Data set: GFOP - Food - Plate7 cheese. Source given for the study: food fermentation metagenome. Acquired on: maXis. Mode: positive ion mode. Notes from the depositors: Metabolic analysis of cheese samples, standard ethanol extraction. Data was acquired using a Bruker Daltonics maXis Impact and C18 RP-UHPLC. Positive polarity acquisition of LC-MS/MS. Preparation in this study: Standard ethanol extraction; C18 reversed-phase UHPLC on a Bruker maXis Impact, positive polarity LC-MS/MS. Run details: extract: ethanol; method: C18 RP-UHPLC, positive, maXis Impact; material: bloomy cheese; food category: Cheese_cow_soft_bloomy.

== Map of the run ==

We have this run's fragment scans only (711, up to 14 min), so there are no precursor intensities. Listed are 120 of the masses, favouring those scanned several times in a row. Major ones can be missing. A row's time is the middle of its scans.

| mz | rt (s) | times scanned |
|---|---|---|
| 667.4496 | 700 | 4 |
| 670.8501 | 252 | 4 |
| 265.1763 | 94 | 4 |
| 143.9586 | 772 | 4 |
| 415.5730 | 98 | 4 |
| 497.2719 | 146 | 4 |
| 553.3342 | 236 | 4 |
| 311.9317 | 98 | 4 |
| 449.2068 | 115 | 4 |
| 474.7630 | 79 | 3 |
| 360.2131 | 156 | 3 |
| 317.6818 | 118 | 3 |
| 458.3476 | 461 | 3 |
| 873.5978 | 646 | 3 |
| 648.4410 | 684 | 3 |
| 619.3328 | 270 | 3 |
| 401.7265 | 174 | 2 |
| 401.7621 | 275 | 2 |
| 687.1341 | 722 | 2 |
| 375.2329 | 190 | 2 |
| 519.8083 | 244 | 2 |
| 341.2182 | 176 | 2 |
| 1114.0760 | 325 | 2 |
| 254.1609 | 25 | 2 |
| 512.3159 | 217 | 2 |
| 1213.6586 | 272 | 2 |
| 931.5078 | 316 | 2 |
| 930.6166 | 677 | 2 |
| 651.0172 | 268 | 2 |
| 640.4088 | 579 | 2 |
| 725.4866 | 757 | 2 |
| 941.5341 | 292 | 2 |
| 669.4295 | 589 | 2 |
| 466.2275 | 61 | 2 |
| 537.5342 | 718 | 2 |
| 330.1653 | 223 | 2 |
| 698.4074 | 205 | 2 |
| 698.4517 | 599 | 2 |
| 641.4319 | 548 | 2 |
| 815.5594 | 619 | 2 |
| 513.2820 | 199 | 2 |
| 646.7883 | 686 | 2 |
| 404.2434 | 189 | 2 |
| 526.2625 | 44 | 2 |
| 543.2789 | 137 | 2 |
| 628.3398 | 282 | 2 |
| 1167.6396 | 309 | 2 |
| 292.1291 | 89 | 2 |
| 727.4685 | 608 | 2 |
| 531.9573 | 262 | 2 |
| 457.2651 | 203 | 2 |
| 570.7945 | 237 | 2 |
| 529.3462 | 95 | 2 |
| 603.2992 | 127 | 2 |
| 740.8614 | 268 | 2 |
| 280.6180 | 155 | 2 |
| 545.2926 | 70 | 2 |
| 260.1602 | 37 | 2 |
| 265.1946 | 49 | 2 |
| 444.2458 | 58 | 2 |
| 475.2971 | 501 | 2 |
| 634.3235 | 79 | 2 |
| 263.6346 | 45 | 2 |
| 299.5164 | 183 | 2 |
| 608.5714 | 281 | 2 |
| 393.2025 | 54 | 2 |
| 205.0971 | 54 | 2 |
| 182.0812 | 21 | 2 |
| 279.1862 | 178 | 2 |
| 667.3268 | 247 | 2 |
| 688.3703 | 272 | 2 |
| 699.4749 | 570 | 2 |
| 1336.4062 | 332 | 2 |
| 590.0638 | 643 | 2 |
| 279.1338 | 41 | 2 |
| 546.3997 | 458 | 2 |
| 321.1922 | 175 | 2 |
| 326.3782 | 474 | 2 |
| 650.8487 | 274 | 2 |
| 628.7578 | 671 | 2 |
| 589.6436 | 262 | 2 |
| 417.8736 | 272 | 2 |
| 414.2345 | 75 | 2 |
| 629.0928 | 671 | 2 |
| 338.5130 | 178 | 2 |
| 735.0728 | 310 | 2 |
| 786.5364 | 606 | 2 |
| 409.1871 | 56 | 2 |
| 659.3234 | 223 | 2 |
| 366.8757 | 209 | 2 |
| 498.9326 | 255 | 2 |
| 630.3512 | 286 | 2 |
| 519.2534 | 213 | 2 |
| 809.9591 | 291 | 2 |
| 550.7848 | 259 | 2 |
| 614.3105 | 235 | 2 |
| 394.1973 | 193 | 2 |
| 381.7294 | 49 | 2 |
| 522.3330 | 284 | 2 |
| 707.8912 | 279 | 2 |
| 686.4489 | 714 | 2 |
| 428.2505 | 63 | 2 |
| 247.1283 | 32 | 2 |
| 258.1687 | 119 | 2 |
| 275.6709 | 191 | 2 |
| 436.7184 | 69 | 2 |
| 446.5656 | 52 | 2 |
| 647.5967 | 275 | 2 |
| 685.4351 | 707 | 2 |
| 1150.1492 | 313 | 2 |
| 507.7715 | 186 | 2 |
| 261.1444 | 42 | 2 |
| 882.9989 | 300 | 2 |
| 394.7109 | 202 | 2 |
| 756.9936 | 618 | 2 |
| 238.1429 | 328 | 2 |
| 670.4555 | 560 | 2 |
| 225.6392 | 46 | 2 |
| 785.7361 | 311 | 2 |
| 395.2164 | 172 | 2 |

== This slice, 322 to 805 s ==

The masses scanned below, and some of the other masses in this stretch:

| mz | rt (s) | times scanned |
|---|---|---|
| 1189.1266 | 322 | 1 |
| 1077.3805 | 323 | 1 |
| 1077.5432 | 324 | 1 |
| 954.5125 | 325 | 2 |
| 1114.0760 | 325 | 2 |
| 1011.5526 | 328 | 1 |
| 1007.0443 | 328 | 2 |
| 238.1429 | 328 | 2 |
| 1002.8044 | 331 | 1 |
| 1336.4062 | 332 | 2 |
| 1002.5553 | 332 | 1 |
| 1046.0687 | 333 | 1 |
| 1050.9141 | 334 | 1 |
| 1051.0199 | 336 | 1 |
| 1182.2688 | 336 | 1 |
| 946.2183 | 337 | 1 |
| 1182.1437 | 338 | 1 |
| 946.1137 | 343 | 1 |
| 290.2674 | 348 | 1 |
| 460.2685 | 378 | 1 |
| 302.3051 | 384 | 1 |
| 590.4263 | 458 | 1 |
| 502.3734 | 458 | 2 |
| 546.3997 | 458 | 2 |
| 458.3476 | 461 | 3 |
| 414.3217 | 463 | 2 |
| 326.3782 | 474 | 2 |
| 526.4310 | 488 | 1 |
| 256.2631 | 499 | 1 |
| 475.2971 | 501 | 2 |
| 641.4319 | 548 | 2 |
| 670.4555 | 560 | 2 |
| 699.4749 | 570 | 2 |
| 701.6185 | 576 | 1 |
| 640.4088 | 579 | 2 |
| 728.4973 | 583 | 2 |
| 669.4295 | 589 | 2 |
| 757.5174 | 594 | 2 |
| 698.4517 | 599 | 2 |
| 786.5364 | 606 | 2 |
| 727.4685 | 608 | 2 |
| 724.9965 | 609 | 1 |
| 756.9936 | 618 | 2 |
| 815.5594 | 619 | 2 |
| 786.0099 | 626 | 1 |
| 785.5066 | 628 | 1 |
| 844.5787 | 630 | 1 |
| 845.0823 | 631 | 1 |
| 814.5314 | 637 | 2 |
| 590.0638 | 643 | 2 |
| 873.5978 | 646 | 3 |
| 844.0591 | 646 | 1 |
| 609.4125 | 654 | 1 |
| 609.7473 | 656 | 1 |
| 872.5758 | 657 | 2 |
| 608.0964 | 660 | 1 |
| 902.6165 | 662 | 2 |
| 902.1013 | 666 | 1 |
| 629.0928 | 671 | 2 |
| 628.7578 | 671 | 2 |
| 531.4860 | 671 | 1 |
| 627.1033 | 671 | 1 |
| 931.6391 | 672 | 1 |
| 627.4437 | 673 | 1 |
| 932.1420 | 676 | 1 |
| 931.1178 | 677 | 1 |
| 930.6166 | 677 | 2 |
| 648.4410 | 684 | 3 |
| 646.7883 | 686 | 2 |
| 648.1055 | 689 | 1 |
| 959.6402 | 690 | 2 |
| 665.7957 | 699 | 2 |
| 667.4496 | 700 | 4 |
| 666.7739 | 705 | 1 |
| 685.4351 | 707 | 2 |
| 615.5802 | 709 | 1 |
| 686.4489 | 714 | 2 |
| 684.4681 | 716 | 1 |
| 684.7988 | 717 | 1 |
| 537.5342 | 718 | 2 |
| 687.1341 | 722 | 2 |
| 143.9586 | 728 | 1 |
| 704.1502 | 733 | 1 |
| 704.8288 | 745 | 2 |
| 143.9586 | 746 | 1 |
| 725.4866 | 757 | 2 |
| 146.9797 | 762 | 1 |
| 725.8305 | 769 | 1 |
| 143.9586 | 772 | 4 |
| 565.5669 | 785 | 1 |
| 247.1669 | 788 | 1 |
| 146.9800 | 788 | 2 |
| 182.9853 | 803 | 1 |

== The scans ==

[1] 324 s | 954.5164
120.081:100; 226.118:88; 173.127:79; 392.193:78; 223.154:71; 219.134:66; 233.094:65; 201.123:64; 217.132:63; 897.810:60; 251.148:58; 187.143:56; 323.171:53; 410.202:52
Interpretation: By mass alone: 120.081 C8H10N+. No formula scored well. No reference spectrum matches.

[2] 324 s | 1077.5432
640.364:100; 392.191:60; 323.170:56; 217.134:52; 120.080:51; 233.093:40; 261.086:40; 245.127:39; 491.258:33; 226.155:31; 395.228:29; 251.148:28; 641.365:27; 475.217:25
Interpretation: By mass alone: 120.080 C8H10N+. No formula scored well. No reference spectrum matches.

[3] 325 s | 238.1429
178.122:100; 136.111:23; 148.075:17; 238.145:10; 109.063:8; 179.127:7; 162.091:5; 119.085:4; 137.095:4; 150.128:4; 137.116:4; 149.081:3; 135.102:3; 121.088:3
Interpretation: Mass differences fit C2H4O2 to 178.122. C13H20NO3+; most likely C13H19NO3 as [M+H]+. No structure assigned. (p = 0.86)

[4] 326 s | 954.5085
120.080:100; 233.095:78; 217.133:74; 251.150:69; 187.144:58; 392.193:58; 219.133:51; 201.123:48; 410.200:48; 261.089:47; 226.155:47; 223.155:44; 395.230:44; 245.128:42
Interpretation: By mass alone: 120.080 C8H10N+. No formula scored well. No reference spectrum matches.

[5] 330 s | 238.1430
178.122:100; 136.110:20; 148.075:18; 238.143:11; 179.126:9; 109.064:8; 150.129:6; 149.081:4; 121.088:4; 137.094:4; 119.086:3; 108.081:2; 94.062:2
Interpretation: Mass differences fit C2H4O2 to 178.122. C13H20NO3+; most likely C13H19NO3 as [M+H]+. No structure assigned. (p = 0.86)

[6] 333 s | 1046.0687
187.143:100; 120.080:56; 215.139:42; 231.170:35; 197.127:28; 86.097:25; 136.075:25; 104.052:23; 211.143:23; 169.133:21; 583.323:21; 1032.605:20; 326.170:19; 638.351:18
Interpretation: By mass alone: 120.080 C8H10N+, 86.097 C5H12N+. No formula scored well. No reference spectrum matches.

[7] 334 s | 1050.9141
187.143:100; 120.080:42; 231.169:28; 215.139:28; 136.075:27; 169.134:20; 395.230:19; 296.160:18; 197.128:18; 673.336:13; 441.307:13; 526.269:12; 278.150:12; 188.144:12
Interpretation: By mass alone: 169.134 C9H17N2O+, 120.080 C8H10N+. No formula scored well. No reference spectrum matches.

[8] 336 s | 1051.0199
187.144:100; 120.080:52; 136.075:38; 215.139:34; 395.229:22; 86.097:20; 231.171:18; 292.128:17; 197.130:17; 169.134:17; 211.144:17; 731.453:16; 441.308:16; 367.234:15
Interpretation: By mass alone: 169.134 C9H17N2O+, 120.080 C8H10N+, 86.097 C5H12N+. No formula scored well. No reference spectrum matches.

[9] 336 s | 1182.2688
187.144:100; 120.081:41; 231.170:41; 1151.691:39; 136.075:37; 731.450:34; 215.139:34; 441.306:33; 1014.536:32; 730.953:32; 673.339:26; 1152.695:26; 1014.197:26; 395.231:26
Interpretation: By mass alone: 120.081 C8H10N+. No formula scored well. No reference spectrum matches.

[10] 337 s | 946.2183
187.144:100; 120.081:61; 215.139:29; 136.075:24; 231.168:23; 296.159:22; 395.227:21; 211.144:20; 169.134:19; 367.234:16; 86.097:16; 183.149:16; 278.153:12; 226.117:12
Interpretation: By mass alone: 169.134 C9H17N2O+, 120.081 C8H10N+. No formula scored well. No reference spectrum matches.

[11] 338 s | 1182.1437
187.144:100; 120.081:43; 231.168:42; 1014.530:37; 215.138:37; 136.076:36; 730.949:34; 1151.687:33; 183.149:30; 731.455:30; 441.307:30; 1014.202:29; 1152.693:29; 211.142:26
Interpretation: By mass alone: 136.076 C8H10NO+, 120.081 C8H10N+. No formula scored well. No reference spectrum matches.

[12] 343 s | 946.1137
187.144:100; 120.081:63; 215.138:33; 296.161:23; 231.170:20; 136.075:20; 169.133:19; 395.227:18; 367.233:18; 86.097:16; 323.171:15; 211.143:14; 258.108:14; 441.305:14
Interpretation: By mass alone: 120.081 C8H10N+. No formula scored well. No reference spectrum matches.

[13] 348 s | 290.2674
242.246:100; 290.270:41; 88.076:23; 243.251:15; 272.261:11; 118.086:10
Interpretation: C16H36NO3+; most likely C16H35NO3 as [M+H]+. No structure assigned. (p = 0.81).
Ranked candidates for C16H35NO3 [M+H]+:
  N,N-bis(2-hydroxyethyl)dodecan-1-amine oxide, CCCCCCCCCCCC[N+]([O-])(CCO)CCO (0.46)
  something else (0.54)

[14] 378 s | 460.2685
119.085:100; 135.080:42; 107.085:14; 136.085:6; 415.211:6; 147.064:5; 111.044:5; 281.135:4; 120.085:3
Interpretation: By mass alone: 119.085 C9H11+, 107.085 C8H11+. No formula scored well. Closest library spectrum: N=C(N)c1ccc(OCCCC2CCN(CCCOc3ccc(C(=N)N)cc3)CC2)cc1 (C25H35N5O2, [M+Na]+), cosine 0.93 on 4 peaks; too weak to name it.

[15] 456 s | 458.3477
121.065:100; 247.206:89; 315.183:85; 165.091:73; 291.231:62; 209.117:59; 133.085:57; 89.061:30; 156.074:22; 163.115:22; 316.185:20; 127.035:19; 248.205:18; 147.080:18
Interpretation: C25H48NO6+; most likely C25H44O6 as [M+NH4]+. No structure assigned. (p = 0.97).
Ranked candidates for C25H44O6 [M+NH4]+:
  CCCCCCC(C)(C)c1ccc(OCCOCCOCCOCCOCCO)cc1 (0.43)
  CCCCCCCCCc1ccc(OCCOCCOCCOCCOCCO)cc1 (0.11)
  CCCCCC(C)(CC)c1ccc(OCCOCCOCCOCCOCCO)cc1 (0.04)
  CCC(C)CCC(CC)c1ccc(OCCOCCOCCOCCOCCO)cc1 (0.04)
  something else (0.38)

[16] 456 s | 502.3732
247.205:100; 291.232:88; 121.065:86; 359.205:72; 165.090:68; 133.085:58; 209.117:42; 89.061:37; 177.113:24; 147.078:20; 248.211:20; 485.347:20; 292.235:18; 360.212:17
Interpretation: Mass differences fit NH3 to 485.347. [M+NH4]+ of C27H48O7; a weak lead is CCCCCCCCCc1ccc(OCCOCCOCCOCCOCCOCCO)cc1 or something close to it. (p = 0.51).
Ranked candidates for C27H48O7 [M+NH4]+:
  CCCCCCCCCc1ccc(OCCOCCOCCOCCOCCOCCO)cc1 (0.37)
  CCCCCCC(C)(C)c1ccc(OCCOCCOCCOCCOCCOCCO)cc1 (0.29)
  CCC(C)CCC(CC)c1ccc(OCCOCCOCCOCCOCCOCCO)cc1 (0.04)
  something else (0.30)

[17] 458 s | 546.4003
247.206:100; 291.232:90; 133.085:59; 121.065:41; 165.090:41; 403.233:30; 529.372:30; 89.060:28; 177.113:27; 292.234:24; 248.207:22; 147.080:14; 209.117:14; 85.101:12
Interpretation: Mass differences fit NH3 to 529.372. [M+NH4]+ of C29H52O8; a weak lead is CCCCCCCCCc1ccc(OCCOCCOCCOCCOCCOCCOCCO)cc1 or something close to it. (p = 0.52).
Ranked candidates for C29H52O8 [M+NH4]+:
  CCCCCCCCCc1ccc(OCCOCCOCCOCCOCCOCCOCCO)cc1 (0.22)
  CCCCCCC(C)(C)c1ccc(OCCOCCOCCOCCOCCOCCOCCO)cc1 (0.18)
  something else (0.60)

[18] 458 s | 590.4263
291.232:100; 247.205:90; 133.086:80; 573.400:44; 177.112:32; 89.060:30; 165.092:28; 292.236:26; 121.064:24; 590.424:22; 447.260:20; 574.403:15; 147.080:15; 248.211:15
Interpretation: Mass differences fit NH3 to 573.400. [M+NH4]+ of C31H56O9; a weak lead is CCCCCCCCCc1ccc(OCCOCCOCCOCCOCCOCCOCCOCCO)cc1 or something close to it. (p = 0.52).
Ranked candidates for C31H56O9 [M+NH4]+:
  CCCCCCC(C)(C)c1ccc(OCCOCCOCCOCCOCCOCCOCCOCCO)cc1 (0.19)
  CCCCCCCCCc1ccc(OCCOCCOCCOCCOCCOCCOCCOCCO)cc1 (0.19)
  something else (0.62)

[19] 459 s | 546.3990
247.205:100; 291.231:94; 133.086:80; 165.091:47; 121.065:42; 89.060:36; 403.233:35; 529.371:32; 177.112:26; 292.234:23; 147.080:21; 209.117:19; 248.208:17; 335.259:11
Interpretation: Mass differences fit NH3 to 529.371. [M+NH4]+ of C29H52O8; a weak lead is CCCCCCCCCc1ccc(OCCOCCOCCOCCOCCOCCOCCO)cc1 or something close to it. (p = 0.52).
Ranked candidates for C29H52O8 [M+NH4]+:
  CCCCCCCCCc1ccc(OCCOCCOCCOCCOCCOCCOCCO)cc1 (0.22)
  CCCCCCC(C)(C)c1ccc(OCCOCCOCCOCCOCCOCCOCCO)cc1 (0.18)
  something else (0.60)

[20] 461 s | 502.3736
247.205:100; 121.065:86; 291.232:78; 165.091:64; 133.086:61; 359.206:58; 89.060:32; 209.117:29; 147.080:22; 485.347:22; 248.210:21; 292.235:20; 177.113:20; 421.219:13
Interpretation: Mass differences fit NH3 to 485.347. [M+NH4]+ of C27H48O7; a weak lead is CCCCCCCCCc1ccc(OCCOCCOCCOCCOCCOCCO)cc1 or something close to it. (p = 0.51). Class: Benzene and substituted derivatives.
Ranked candidates for C27H48O7 [M+NH4]+:
  CCCCCCCCCc1ccc(OCCOCCOCCOCCOCCOCCO)cc1 (0.37)
  CCCCCCC(C)(C)c1ccc(OCCOCCOCCOCCOCCOCCO)cc1 (0.29)
  CCC(C)CCC(CC)c1ccc(OCCOCCOCCOCCOCCOCCO)cc1 (0.04)
  something else (0.30)

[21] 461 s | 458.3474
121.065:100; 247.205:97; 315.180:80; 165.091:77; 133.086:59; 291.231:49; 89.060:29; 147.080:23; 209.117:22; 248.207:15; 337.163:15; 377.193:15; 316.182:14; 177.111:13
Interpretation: [M+NH4]+ of C25H44O6; a weak lead is CCCCCCC(C)(C)c1ccc(OCCOCCOCCOCCOCCO)cc1 or something close to it. (p = 0.52). Class: Benzene and substituted derivatives.
Ranked candidates for C25H44O6 [M+NH4]+:
  CCCCCCC(C)(C)c1ccc(OCCOCCOCCOCCOCCO)cc1 (0.43)
  CCCCCCCCCc1ccc(OCCOCCOCCOCCOCCO)cc1 (0.11)
  CCCCCC(C)(CC)c1ccc(OCCOCCOCCOCCOCCO)cc1 (0.04)
  CCC(C)CCC(CC)c1ccc(OCCOCCOCCOCCOCCO)cc1 (0.04)
  something else (0.38)

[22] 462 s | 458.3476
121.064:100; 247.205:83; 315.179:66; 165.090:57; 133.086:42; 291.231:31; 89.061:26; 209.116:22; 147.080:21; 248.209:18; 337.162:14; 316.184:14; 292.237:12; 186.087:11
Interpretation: C25H48NO6+; most likely C25H44O6 as [M+NH4]+. No structure assigned. (p = 0.96).
Ranked candidates for C25H44O6 [M+NH4]+:
  CCCCCCC(C)(C)c1ccc(OCCOCCOCCOCCOCCO)cc1 (0.28)
  CCCCCCCCCc1ccc(OCCOCCOCCOCCOCCO)cc1 (0.14)
  something else (0.58)

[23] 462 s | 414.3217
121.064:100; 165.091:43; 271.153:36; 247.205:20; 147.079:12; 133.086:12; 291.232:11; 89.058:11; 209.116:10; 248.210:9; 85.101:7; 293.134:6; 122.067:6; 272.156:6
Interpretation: C23H44NO5+; most likely C23H40O5 as [M+NH4]+. No structure assigned. (p = 0.96)

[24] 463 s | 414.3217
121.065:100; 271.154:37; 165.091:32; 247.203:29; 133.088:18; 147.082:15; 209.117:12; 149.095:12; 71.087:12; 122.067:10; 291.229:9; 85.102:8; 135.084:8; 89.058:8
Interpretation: C23H44NO5+; most likely C23H40O5 as [M+NH4]+. No structure assigned. (p = 0.96)

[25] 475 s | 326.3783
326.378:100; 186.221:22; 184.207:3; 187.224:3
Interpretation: [M]+ of C22H48N: Didecyl-dimethylammonium, CCCCCCCCCC[N+](C)(C)CCCCCCCCCC, or an isomer much like it. (p = 0.96) Class: Organonitrogen compounds.

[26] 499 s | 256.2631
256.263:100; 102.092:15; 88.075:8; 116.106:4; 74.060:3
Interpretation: C16H34NO+; most likely C16H33NO as [M+H]+. No structure assigned.

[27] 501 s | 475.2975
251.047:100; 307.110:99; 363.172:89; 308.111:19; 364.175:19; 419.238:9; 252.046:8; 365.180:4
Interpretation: C28H44O4P+; most likely C28H43O4P as [M+H]+. No structure assigned. (p = 0.90) Class: Organic phosphoric acids and derivatives.

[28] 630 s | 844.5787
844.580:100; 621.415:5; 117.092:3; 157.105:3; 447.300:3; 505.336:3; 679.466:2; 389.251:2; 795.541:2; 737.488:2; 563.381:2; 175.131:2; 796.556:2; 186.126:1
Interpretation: Tentative composition C47H84NNaO8P+. This scan alone may not settle the call.

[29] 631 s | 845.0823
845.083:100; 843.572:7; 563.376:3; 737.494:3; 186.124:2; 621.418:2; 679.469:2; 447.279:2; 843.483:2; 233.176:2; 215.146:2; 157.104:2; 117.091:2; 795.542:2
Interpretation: By mass alone: 117.091 C6H13O2+. No formula scored well. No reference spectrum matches.

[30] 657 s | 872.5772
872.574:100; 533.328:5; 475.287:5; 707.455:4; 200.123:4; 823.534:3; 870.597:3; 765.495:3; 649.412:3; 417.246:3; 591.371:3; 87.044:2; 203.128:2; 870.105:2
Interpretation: By mass alone: 87.044 C4H7O2+. No formula scored well. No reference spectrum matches.

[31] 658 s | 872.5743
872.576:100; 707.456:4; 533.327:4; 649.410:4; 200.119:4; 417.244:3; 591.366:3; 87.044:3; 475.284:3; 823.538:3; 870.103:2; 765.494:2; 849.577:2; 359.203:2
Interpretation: By mass alone: 87.044 C4H7O2+. No formula scored well. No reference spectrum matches.

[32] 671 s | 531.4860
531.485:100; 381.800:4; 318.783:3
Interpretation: The ion is C32H64N2NaO2+. Another ion of the same compound would help confirm this.

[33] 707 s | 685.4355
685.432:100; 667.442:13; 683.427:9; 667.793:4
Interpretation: The ion is C42H63NaO4P+. Another ion of the same compound would help confirm this.

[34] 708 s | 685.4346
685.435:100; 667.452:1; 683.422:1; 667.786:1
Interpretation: The ion is C42H63NaO4P+. Another ion of the same compound would help confirm this.

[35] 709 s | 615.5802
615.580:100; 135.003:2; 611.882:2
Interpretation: The ion is C38H76N2NaO2+. Another ion of the same compound would help confirm this.

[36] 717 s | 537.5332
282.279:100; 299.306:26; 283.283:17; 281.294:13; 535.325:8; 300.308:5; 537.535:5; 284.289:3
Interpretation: [M+H]+ of C34H68N2O2; a weak lead is N-[2-(hexadecanoylamino)ethyl]hexadecanamide, CCCCCCCCCCCCCCCC(=O)NCCNC(=O)CCCCCCCCCCCCCCC or something close to it. (p = 0.68)

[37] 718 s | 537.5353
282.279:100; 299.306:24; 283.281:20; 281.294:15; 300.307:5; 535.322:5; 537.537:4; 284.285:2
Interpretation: [M+H]+ of C34H68N2O2; a weak lead is N-[2-(hexadecanoylamino)ethyl]hexadecanamide, CCCCCCCCCCCCCCCC(=O)NCCNC(=O)CCCCCCCCCCCCCCC or something close to it. (p = 0.68)

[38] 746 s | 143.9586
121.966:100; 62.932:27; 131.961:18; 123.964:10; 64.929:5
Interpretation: Likely inorganic or metal-containing ion. (p = 0.80)

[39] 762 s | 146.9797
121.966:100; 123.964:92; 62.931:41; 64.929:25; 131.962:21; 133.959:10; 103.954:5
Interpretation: Likely inorganic or metal-containing ion. (p = 0.80)

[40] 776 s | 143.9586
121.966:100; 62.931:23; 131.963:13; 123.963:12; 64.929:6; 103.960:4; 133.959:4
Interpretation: Likely inorganic or metal-containing ion. (p = 0.80)

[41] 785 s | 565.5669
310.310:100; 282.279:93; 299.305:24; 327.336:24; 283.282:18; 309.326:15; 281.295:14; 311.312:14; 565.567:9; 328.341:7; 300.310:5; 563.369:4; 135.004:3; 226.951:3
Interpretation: [M+H]+ of C36H72N2O2; a weak lead is N-[2-(hexadecanoylamino)ethyl]octadecanamide, CCCCCCCCCCCCCCCCCC(=O)NCCNC(=O)CCCCCCCCCCCCCCC or something close to it. (p = 0.58) Class: Fatty Acyls.

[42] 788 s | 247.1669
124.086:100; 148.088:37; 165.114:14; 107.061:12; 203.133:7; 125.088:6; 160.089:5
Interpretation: Tentative composition C12H19N6+. (p = 0.74)

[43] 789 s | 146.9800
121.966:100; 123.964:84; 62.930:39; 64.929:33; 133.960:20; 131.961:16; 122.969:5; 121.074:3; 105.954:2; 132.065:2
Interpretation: Likely inorganic or metal-containing ion. (p = 0.80)

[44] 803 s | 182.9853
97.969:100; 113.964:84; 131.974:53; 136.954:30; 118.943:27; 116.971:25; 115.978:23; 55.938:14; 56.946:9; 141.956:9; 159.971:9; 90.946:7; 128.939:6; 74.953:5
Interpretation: Likely inorganic or metal-containing ion. (p = 0.80)

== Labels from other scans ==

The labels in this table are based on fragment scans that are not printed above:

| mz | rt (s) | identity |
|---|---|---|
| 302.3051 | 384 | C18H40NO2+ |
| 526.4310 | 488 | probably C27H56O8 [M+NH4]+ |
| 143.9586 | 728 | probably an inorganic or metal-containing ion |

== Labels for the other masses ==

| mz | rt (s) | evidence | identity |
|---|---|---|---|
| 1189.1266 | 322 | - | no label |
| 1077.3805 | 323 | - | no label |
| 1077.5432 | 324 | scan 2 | no label |
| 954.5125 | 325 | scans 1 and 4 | no label |
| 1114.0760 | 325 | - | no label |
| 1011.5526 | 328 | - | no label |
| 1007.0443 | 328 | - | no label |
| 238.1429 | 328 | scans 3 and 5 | probably C13H19NO3 [M+H]+ |
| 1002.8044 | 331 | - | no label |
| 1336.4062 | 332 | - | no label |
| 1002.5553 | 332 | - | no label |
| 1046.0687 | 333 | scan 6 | no label |
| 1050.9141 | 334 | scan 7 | no label |
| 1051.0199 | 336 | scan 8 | no label |
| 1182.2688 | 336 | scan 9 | no label |
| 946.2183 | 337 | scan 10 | no label |
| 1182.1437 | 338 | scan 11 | no label |
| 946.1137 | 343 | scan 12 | no label |
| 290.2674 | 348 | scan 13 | probably C16H35NO3 [M+H]+ |
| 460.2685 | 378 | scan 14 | no label |
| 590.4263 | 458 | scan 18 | tentatively CCCCCCCCCc1ccc(OCCOCCOCCOCCOCCOCCOCCOCCO)cc1 or an isomer, C31H56O9 [M+NH4]+, usually a lab contaminant |
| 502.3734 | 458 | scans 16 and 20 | tentatively CCCCCCCCCc1ccc(OCCOCCOCCOCCOCCOCCO)cc1 or an isomer, C27H48O7 [M+NH4]+, usually a lab contaminant |
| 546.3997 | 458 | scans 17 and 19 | tentatively CCCCCCCCCc1ccc(OCCOCCOCCOCCOCCOCCOCCO)cc1 or an isomer, C29H52O8 [M+NH4]+, usually a lab contaminant |
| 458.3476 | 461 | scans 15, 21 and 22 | tentatively CCCCCCC(C)(C)c1ccc(OCCOCCOCCOCCOCCO)cc1 or an isomer, C25H44O6 [M+NH4]+, usually a lab contaminant |
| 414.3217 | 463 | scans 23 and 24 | probably C23H40O5 [M+NH4]+, in a PEG-type series, so probably a contaminant |
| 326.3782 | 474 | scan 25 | Didecyl-dimethylammonium or an isomer, C22H48N [M]+, usually a lab contaminant |
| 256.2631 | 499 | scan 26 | probably C16H33NO [M+H]+ |
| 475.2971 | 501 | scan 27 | probably C28H43O4P [M+H]+ |
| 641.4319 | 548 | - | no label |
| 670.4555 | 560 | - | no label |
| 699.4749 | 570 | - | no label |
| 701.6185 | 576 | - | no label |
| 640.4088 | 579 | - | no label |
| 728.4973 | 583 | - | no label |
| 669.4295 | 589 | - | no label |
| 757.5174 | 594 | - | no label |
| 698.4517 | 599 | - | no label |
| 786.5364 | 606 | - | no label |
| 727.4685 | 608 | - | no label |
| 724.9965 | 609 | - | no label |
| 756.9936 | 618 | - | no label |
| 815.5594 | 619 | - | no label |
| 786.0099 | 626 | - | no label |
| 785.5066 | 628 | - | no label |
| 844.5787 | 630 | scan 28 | tentatively C47H84NNaO8P+ |
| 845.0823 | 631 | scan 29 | no label |
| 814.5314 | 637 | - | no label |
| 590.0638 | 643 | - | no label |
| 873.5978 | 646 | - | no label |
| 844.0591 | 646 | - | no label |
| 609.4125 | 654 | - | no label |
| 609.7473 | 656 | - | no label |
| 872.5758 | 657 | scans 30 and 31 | no label |
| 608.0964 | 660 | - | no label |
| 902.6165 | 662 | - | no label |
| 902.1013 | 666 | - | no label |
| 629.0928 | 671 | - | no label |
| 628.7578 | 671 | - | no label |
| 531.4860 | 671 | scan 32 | probably C32H64N2NaO2+ |
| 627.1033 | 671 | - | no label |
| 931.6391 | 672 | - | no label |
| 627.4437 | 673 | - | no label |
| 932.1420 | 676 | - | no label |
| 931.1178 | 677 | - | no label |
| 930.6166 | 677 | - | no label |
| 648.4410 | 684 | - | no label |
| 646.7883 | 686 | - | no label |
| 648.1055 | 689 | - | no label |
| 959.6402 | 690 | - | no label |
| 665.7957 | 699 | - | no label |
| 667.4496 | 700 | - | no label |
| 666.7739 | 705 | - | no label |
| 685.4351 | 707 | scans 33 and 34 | probably C42H63NaO4P+ |
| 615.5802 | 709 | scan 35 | probably C38H76N2NaO2+ |
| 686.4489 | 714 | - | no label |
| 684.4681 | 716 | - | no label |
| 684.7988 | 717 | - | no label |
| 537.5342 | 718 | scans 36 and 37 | tentatively N-[2-(hexadecanoylamino)ethyl]hexadecanamide or an isomer, C34H68N2O2 [M+H]+, usually a lab contaminant |
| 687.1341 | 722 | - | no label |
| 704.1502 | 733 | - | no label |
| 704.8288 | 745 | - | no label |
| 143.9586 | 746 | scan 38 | probably an inorganic or metal-containing ion |
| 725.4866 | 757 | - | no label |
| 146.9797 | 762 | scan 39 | probably an inorganic or metal-containing ion |
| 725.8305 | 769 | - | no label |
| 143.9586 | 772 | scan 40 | probably an inorganic or metal-containing ion |
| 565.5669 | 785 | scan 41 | tentatively N-[2-(hexadecanoylamino)ethyl]octadecanamide or an isomer, C36H72N2O2 [M+H]+, usually a lab contaminant |
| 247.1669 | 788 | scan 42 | tentatively C12H19N6+ |
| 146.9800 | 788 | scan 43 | probably an inorganic or metal-containing ion |
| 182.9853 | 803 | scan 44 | probably an inorganic or metal-containing ion |